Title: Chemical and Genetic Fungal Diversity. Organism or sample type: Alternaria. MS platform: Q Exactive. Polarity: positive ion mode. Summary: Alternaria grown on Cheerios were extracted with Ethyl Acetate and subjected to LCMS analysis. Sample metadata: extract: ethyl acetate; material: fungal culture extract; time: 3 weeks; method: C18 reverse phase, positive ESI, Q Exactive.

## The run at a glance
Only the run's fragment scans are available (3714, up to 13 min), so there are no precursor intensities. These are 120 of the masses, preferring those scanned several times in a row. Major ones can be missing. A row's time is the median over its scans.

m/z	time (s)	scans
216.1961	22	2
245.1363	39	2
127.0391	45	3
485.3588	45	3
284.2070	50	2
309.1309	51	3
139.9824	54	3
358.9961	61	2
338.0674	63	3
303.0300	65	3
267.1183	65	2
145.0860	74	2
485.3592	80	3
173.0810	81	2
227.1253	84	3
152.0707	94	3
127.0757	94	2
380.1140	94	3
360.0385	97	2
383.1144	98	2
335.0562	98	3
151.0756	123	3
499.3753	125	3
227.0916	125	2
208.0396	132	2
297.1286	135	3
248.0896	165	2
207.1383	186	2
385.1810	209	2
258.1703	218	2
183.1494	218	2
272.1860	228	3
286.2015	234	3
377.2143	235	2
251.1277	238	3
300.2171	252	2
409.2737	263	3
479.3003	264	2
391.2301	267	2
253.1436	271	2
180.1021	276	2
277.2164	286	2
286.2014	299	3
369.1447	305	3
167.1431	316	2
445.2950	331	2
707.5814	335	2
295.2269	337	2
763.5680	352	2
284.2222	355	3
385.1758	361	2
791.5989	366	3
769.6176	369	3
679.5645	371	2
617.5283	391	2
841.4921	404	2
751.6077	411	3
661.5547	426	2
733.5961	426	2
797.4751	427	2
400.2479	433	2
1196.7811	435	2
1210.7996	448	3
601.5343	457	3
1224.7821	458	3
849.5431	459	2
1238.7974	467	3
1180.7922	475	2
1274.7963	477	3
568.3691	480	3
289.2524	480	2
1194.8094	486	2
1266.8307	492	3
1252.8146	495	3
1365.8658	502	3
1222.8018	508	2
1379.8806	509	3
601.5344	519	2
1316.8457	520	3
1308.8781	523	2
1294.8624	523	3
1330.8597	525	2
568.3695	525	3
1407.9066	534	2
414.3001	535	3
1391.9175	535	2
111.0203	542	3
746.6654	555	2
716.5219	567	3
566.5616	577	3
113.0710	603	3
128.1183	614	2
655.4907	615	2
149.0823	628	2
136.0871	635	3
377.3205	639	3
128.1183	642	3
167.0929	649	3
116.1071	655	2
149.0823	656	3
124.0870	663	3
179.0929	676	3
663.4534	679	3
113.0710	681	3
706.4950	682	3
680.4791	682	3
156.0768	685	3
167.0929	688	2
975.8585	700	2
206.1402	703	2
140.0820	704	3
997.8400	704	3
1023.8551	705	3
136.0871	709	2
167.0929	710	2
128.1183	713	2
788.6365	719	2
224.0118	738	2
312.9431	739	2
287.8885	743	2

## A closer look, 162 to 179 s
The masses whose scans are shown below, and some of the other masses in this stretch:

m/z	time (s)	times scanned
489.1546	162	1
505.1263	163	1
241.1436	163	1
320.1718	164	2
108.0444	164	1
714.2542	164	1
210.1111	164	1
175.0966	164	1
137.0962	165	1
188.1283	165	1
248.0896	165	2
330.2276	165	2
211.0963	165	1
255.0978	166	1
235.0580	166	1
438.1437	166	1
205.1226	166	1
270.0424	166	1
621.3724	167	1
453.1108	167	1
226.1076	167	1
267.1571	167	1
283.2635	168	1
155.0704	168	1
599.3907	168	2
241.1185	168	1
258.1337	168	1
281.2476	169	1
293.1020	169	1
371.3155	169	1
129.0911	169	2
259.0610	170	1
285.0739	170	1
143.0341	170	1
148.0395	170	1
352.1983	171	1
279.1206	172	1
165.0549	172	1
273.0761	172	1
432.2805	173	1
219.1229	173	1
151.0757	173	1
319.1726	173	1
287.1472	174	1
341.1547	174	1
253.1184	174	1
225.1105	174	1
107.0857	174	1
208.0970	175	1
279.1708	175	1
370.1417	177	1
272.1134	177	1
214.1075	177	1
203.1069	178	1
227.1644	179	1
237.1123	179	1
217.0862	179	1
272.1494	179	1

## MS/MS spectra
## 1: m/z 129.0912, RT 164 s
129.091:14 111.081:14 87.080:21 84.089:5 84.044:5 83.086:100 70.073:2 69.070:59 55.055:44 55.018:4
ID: The ion is C7H13O2+. Estimated probability 1.00.
Annotated peaks: m/z 55.018 C3H3O+ | m/z 55.055 C4H7+ | m/z 69.070 C5H9+ | m/z 83.086 C6H11+ | m/z 87.080 C5H11O+ | m/z 111.081 C7H11O+ | m/z 129.091 C7H13O2+ (precursor)

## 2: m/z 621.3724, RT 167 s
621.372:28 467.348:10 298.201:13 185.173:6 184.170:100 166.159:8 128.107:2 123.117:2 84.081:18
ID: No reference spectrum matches. No formula scored well. Low-mass fragments fit 166.159 C11H20N+, 84.081 C5H10N+. Commonly read as 84.081 (lysine or pipecolate immonium), though other structures fit.

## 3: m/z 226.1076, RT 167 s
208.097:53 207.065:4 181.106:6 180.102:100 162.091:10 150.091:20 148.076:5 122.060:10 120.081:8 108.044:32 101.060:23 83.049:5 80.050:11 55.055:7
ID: Likely formula C11H15NO4 ([M+H]+, ion C11H16NO4+). Estimated probability 1.00.
Annotated peaks: m/z 55.055 C4H7+ | m/z 80.050 C5H6N+ | m/z 83.049 C5H7O+ | m/z 101.060 C5H9O2+ | m/z 108.044 C6H6NO+ | m/z 120.081 C8H10N+ | m/z 122.060 C7H8NO+ | m/z 148.076 C9H10NO+ | m/z 150.091 C9H12NO+ | m/z 162.091 C10H12NO+ | m/z 180.102 C10H14NO2+ | m/z 208.097 C11H14NO3+
Chance of each structure for C11H15NO4 [M+H]+: 5-[2-formyl-5-(hydroxymethyl)pyrrol-1-yl]pentanoic acid, O=Cc1ccc(CO)n1CCCCC(=O)O (in silico): 11% | something else: 89%

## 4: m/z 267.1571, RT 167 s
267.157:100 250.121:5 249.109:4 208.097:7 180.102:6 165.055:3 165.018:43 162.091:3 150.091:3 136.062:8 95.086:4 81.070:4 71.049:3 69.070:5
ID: The ion is C13H24NaO4+. Another ion of the same compound would help confirm this.

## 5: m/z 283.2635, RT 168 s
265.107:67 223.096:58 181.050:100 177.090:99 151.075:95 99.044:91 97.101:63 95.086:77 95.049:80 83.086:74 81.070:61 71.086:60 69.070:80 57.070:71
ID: Likely formula C18H34O2 ([M+H]+, ion C18H35O2+). Estimated probability 0.85.
Annotated peaks: m/z 57.070 C4H9+ | m/z 69.070 C5H9+ | m/z 71.086 C5H11+ | m/z 81.070 C6H9+ | m/z 83.086 C6H11+ | m/z 95.049 C6H7O+ | m/z 95.086 C7H11+ | m/z 97.101 C7H13+ | m/z 99.044 C5H7O2+

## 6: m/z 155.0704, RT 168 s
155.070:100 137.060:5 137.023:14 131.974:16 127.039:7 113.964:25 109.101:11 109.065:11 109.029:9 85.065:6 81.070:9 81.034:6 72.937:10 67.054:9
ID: Tentative composition C8H11O3+.

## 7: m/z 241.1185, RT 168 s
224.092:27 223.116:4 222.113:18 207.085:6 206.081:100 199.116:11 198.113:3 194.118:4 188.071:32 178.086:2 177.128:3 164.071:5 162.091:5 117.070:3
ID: Likely formula C11H13NO4 ([M+NH4]+, ion C11H17N2O4+). Estimated probability 0.96.
Annotated peaks: m/z 162.091 C10H12NO+ | m/z 164.071 C9H10NO2+ | m/z 188.071 C11H10NO2+ | m/z 206.081 C11H12NO3+ | m/z 224.092 C11H14NO4+

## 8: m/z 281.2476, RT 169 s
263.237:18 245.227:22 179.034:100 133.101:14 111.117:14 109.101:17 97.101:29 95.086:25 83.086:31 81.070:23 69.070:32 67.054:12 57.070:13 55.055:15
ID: The ion is C18H33O2+. Estimated probability 1.00.
Annotated peaks: m/z 55.055 C4H7+ | m/z 57.070 C4H9+ | m/z 67.054 C5H7+ | m/z 69.070 C5H9+ | m/z 81.070 C6H9+ | m/z 83.086 C6H11+ | m/z 95.086 C7H11+ | m/z 97.101 C7H13+ | m/z 109.101 C8H13+ | m/z 111.117 C8H15+ | m/z 245.227 C18H29+ | m/z 263.237 C18H31O+

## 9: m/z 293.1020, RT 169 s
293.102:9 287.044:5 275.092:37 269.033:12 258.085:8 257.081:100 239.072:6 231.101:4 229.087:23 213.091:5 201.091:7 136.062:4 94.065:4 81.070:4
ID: Level 3: C15H16O6 | [M+H]+ | Altenuene or isomer | COc1cc(O)c2c(c1)C1=CC(O)C(O)CC1(C)OC2=O.
Annotated peaks: m/z 201.091 C13H13O2+ | m/z 213.091 C14H13O2+ | m/z 229.087 C14H13O3+ | m/z 231.101 C14H15O3+ | m/z 257.081 C15H13O4+ | m/z 275.092 C15H15O5+ | m/z 293.102 C15H17O6+ (precursor)

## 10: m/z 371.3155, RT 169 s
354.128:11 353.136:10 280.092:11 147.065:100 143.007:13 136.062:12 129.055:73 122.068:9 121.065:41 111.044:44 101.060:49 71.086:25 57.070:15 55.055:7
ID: [M+H]+ of C22H42O4, probably Di(2-ethylhexyl) adipate, CCCCC(CC)COC(=O)CCCCC(=O)OCC(CC)CCCC. Estimated probability 0.84.
Annotated peaks: m/z 55.055 C4H7+ | m/z 57.070 C4H9+ | m/z 71.086 C5H11+ | m/z 101.060 C5H9O2+ | m/z 111.044 C6H7O2+ | m/z 121.065 C8H9O+ | m/z 129.055 C6H9O3+ | m/z 147.065 C6H11O4+
Chance of each structure for C22H42O4 [M+H]+: Di(2-ethylhexyl) adipate, CCCCC(CC)COC(=O)CCCCC(=O)OCC(CC)CCCC: 84% | something else: 16%

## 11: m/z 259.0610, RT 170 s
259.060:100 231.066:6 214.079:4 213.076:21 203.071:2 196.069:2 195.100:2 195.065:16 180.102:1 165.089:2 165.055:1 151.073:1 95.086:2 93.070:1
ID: Tentative composition C14H11O5+. This scan alone may not settle the call.

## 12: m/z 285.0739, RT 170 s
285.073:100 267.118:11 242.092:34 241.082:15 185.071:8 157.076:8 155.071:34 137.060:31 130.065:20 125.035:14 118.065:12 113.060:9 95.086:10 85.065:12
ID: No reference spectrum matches. No formula scored well. Low-mass fragments fit 155.071 C8H11O3+, 130.065 C9H8N+, 125.035 C5H5N2O2+, 118.065 C8H8N+, 113.060 C6H9O2+, 95.086 C7H11+, 85.065 C5H9O+. Commonly read as 130.065 (indole methylene), though other structures fit.

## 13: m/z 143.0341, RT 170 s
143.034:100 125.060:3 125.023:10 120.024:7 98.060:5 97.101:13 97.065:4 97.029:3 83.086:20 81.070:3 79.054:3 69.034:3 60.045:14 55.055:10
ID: Likely formula C6H6O4 ([M+H]+, ion C6H7O4+).

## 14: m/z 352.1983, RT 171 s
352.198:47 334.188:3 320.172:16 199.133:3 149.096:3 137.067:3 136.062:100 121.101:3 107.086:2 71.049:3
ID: Likely formula C16H25N5O4 ([M+H]+, ion C16H26N5O4+). Estimated probability 0.82.
Annotated peaks: m/z 136.062 C5H6N5+ | m/z 320.172 C15H22N5O3+ | m/z 352.198 C16H26N5O4+ (precursor)

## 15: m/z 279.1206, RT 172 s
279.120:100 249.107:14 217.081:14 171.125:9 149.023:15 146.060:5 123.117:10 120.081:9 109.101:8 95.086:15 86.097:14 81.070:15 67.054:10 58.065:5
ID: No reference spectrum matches. No formula scored well. Low-mass fragments fit 120.081 C8H10N+, 109.101 C8H13+, 95.086 C7H11+, 86.097 C5H12N+, 81.070 C6H9+, 67.054 C5H7+, 58.065 C3H8N+. Commonly read as 120.081 (phenylalanine immonium), 86.097 (leucine or isoleucine immonium), though other structures fit.

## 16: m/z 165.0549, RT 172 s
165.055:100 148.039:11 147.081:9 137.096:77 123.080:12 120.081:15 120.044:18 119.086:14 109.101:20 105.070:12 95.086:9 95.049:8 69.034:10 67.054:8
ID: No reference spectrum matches. No formula scored well. Low-mass fragments fit 105.070 C8H9+, 95.049 C6H7O+, 69.034 C4H5O+, 67.054 C5H7+.

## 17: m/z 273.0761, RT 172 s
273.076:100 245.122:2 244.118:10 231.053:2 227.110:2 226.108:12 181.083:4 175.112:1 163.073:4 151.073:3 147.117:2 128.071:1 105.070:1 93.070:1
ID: Tentative composition C15H13O5+. This scan alone may not settle the call.

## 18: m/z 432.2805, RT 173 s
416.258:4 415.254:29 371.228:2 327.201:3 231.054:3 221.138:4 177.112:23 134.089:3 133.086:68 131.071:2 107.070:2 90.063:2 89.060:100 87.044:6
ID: [M+NH4]+ of C18H38O10, probably Nonaethylene glycol, OCCOCCOCCOCCOCCOCCOCCOCCOCCO. Estimated probability 0.87.
Annotated peaks: m/z 87.044 C4H7O2+ | m/z 89.060 C4H9O2+ | m/z 177.112 C8H17O4+ | m/z 221.138 C10H21O5+ | m/z 415.254 C18H39O10+
Chance of each structure for C18H38O10 [M+NH4]+: Nonaethylene glycol, OCCOCCOCCOCCOCCOCCOCCOCCOCCO: 87% | something else: 13%

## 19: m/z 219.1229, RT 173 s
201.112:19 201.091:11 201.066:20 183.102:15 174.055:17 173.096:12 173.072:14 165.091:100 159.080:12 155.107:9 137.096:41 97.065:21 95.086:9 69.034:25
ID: [M+H]+ of C10H18O5; a weak lead is Hydroxysebacic acid, O=C(O)CCCCCCC(O)CC(=O)O or something close to it. Estimated probability 0.50.
Annotated peaks: m/z 69.034 C4H5O+ | m/z 95.086 C7H11+ | m/z 97.065 C6H9O+ | m/z 137.096 C9H13O+ | m/z 155.107 C9H15O2+ | m/z 165.091 C10H13O2+ | m/z 183.102 C10H15O3+ | m/z 201.112 C10H17O4+

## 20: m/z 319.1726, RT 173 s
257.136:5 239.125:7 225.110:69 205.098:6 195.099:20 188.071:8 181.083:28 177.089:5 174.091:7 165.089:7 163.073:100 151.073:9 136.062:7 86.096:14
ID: [M+H]+ of C11H22N6O5; a weak lead is COCN(CO)c1nc(NCO)nc(N(COC)COC)n1 or something close to it. Estimated probability 0.52.
Annotated peaks: m/z 86.096 C5H12N+ | m/z 136.062 C5H6N5+ | m/z 163.073 C6H7N6+ | m/z 165.089 C6H9N6+ | m/z 225.110 C8H13N6O2+ | m/z 239.125 C9H15N6O2+ | m/z 257.136 C9H17N6O3+
Chance of each structure for C11H22N6O5 [M+H]+: COCN(CO)c1nc(NCO)nc(N(COC)COC)n1: 30% | COCNc1nc(N(CO)COC)nc(N(CO)COC)n1: 24% | something else: 46%

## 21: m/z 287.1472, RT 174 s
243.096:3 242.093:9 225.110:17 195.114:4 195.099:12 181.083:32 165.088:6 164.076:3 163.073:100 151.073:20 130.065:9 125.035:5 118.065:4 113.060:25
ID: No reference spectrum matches. No formula scored well. Low-mass fragments fit 130.065 C9H8N+, 125.035 C5H5N2O2+, 113.060 C6H9O2+.

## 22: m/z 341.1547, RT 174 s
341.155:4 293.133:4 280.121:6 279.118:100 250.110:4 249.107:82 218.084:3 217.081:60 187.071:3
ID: Appears at about the same time as scan 20, and the two masses fit one molecule, C11H22N6O5, as [M+H]+ there and [M+Na]+ here. The ion is then C11H22N6NaO5+.
Annotated peaks: m/z 217.081 C6H11N5O4+• | m/z 249.107 C8H14N6NaO2+ | m/z 279.118 C9H16N6NaO3+ | m/z 293.133 C10H18N6NaO3+ | m/z 341.155 C11H22N6NaO5+ (precursor)
Chance of each structure for C11H22N6O5 [M+Na]+: COCNc1nc(N(CO)COC)nc(N(CO)COC)n1: 20% | COCN(CO)c1nc(NCO)nc(N(COC)COC)n1: 17% | something else: 63%

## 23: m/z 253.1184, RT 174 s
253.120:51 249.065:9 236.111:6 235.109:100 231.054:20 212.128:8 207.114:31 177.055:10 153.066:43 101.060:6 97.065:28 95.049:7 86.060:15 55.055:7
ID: Likely formula C12H16N2O4 ([M+H]+, ion C12H17N2O4+). Estimated probability 0.84.
Annotated peaks: m/z 55.055 C4H7+ | m/z 86.060 C4H8NO+ | m/z 95.049 C6H7O+ | m/z 97.065 C6H9O+ | m/z 101.060 C5H9O2+ | m/z 153.066 C7H9N2O2+ | m/z 177.055 C10H9O3+ | m/z 235.109 C12H15N2O3+ | m/z 253.120 C12H17N2O4+ (precursor)
Chance of each structure for C12H16N2O4 [M+H]+: CN1C(=O)NC(=O)C(C)(C2=CC(O)CCC2)C1=O: 7% | 3-ethyl-2,5-pyrazinedipropanoic acid, CCc1nc(CCC(=O)O)cnc1CCC(=O)O: 5% | something else: 88%

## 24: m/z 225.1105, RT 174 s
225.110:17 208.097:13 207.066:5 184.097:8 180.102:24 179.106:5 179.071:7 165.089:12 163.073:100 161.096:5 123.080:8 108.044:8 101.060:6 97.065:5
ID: Tentative composition C10H18NaO4+. Possibly formed in the source. Estimated probability 0.87.
Annotated peaks: m/z 97.065 C6H9O+ | m/z 101.060 C5H9O2+ | m/z 123.080 C8H11O+ | m/z 163.073 C8H12NaO2+ | m/z 165.089 C8H14NaO2+ | m/z 225.110 C10H18NaO4+ (precursor)

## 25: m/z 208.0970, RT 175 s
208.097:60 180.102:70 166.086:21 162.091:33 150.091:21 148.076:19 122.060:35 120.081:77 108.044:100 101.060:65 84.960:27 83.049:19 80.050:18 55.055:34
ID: The ion is C11H14NO3+. Estimated probability 0.98.
Annotated peaks: m/z 55.055 C4H7+ | m/z 80.050 C5H6N+ | m/z 83.049 C5H7O+ | m/z 101.060 C5H9O2+ | m/z 108.044 C6H6NO+ | m/z 120.081 C8H10N+ | m/z 122.060 C7H8NO+ | m/z 148.076 C9H10NO+ | m/z 150.091 C9H12NO+ | m/z 162.091 C10H12NO+ | m/z 166.086 C9H12NO2+ | m/z 180.102 C10H14NO2+ | m/z 208.097 C11H14NO3+ (precursor)
Chance of each structure for C11H15NO4 [M+H-H2O]+: 5-[2-formyl-5-(hydroxymethyl)pyrrol-1-yl]pentanoic acid, O=Cc1ccc(CO)n1CCCCC(=O)O (in silico): 13% | something else: 87%

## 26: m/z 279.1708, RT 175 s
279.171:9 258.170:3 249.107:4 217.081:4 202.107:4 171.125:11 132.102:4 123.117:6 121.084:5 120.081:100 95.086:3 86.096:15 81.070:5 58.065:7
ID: Likely formula C15H22N2O3 ([M+H]+, ion C15H23N2O3+). Estimated probability 0.99. Class: Carboxylic acids and derivatives.
Annotated peaks: m/z 58.065 C3H8N+ | m/z 81.070 C6H9+ | m/z 86.096 C5H12N+ | m/z 120.081 C8H10N+ | m/z 279.171 C15H23N2O3+ (precursor)

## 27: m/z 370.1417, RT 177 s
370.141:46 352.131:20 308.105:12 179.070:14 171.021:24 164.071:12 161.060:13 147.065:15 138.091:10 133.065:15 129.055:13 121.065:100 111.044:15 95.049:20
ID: Tentative composition C18H25ClNO5+. Estimated probability 0.54.
Annotated peaks: m/z 95.049 C6H7O+ | m/z 111.044 C6H7O2+ | m/z 121.065 C8H9O+ | m/z 129.055 C6H9O3+ | m/z 133.065 C9H9O+ | m/z 138.091 C8H12NO+ | m/z 147.065 C6H11O4+ | m/z 161.060 C10H9O2+ | m/z 164.071 C9H10NO2+ | m/z 171.021 C8H8ClO2+ | m/z 179.070 C10H11O3+ | m/z 308.105 C16H19ClNO3+ | m/z 352.131 C18H23ClNO4+ | m/z 370.141 C18H25ClNO5+ (precursor)

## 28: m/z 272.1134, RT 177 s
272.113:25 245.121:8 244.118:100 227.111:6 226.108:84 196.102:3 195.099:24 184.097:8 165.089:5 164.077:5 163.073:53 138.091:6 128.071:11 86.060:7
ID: Tentative composition C12H18NO6+. This scan alone may not settle the call. Estimated probability 0.86.
Annotated peaks: m/z 86.060 C4H8NO+ | m/z 128.071 C6H10NO2+ | m/z 138.091 C8H12NO+ | m/z 184.097 C9H14NO3+ | m/z 226.108 C11H16NO4+ | m/z 244.118 C11H18NO5+ | m/z 272.113 C12H18NO6+ (precursor)

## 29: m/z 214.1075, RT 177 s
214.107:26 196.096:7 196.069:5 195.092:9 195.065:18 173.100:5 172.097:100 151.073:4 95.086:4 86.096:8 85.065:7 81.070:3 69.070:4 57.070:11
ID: Likely formula C10H15NO4 ([M+H]+, ion C10H16NO4+). Estimated probability 0.75.
Annotated peaks: m/z 57.070 C4H9+ | m/z 69.070 C5H9+ | m/z 85.065 C5H9O+ | m/z 86.096 C5H12N+ | m/z 95.086 C7H11+ | m/z 172.097 C8H14NO3+ | m/z 196.096 C10H14NO3+ | m/z 214.107 C10H16NO4+ (precursor)

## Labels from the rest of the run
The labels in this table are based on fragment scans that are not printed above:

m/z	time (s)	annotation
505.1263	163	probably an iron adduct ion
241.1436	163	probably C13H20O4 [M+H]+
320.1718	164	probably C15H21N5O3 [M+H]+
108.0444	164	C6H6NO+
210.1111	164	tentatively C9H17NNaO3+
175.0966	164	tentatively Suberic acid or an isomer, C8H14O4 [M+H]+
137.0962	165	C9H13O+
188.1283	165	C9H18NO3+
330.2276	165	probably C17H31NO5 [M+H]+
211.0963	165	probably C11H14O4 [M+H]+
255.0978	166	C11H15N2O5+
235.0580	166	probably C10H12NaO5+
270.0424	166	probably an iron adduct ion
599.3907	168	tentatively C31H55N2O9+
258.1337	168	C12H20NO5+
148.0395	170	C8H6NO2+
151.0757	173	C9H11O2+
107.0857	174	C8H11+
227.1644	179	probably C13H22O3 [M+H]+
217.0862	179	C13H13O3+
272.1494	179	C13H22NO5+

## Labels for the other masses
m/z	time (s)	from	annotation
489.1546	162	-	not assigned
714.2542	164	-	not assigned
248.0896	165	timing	probably [M+Na]+ of the molecule that gives 226.1076 (C11H15NO4)
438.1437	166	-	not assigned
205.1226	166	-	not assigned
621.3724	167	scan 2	not assigned
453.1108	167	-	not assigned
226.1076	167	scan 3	probably C11H15NO4 [M+H]+
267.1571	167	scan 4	probably C13H24NaO4+
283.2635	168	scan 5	probably C18H34O2 [M+H]+
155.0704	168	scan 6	tentatively C8H11O3+
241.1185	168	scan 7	probably C11H13NO4 [M+NH4]+
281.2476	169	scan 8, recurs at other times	C18H33O2+ (perhaps background, or a peak's tail)
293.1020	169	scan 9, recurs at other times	tentatively Altenuene or an isomer, C15H16O6 [M+H]+ (perhaps background, or a peak's tail)
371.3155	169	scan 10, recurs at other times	likely Di(2-ethylhexyl) adipate, C22H42O4 [M+H]+, usually a lab contaminant (perhaps background, or a peak's tail)
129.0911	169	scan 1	C7H13O2+
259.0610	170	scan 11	tentatively C14H11O5+
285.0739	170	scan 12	not assigned
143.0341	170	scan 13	probably C6H6O4 [M+H]+
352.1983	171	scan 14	probably C16H25N5O4 [M+H]+
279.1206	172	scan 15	not assigned
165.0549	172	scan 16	not assigned
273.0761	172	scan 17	tentatively C15H13O5+
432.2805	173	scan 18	likely Nonaethylene glycol, C18H38O10 [M+NH4]+, usually a lab contaminant
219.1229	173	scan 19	tentatively Hydroxysebacic acid or an isomer, C10H18O5 [M+H]+
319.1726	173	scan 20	tentatively COCN(CO)c1nc(NCO)nc(N(COC)COC)n1 or an isomer, C11H22N6O5 [M+H]+, usually a lab contaminant
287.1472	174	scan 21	not assigned
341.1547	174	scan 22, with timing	probably [M+Na]+ of the molecule that gives 319.1726 (tentatively COCN(CO)c1nc(NCO)nc(N(COC)COC)n1 or an isomer), usually a lab contaminant
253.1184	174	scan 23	probably C12H16N2O4 [M+H]+
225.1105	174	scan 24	tentatively C10H18NaO4+
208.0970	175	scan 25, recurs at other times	C11H14NO3+ (perhaps background, or a peak's tail)
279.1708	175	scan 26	probably C15H22N2O3 [M+H]+
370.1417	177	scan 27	tentatively C18H25ClNO5+
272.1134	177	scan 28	tentatively C12H18NO6+
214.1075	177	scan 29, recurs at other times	probably C10H15NO4 [M+H]+ (perhaps background, or a peak's tail)
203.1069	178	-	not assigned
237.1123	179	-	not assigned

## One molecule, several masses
- At 167 s, 2 masses probably come from one molecule, C11H15NO4: 226.1076 [M+H]+ and 248.0896 [M+Na]+.
- At 173 s, 2 masses probably come from one molecule, tentatively COCN(CO)c1nc(NCO)nc(N(COC)COC)n1 or an isomer (C11H22N6O5), usually a lab contaminant: 319.1726 [M+H]+ and 341.1547 [M+Na]+.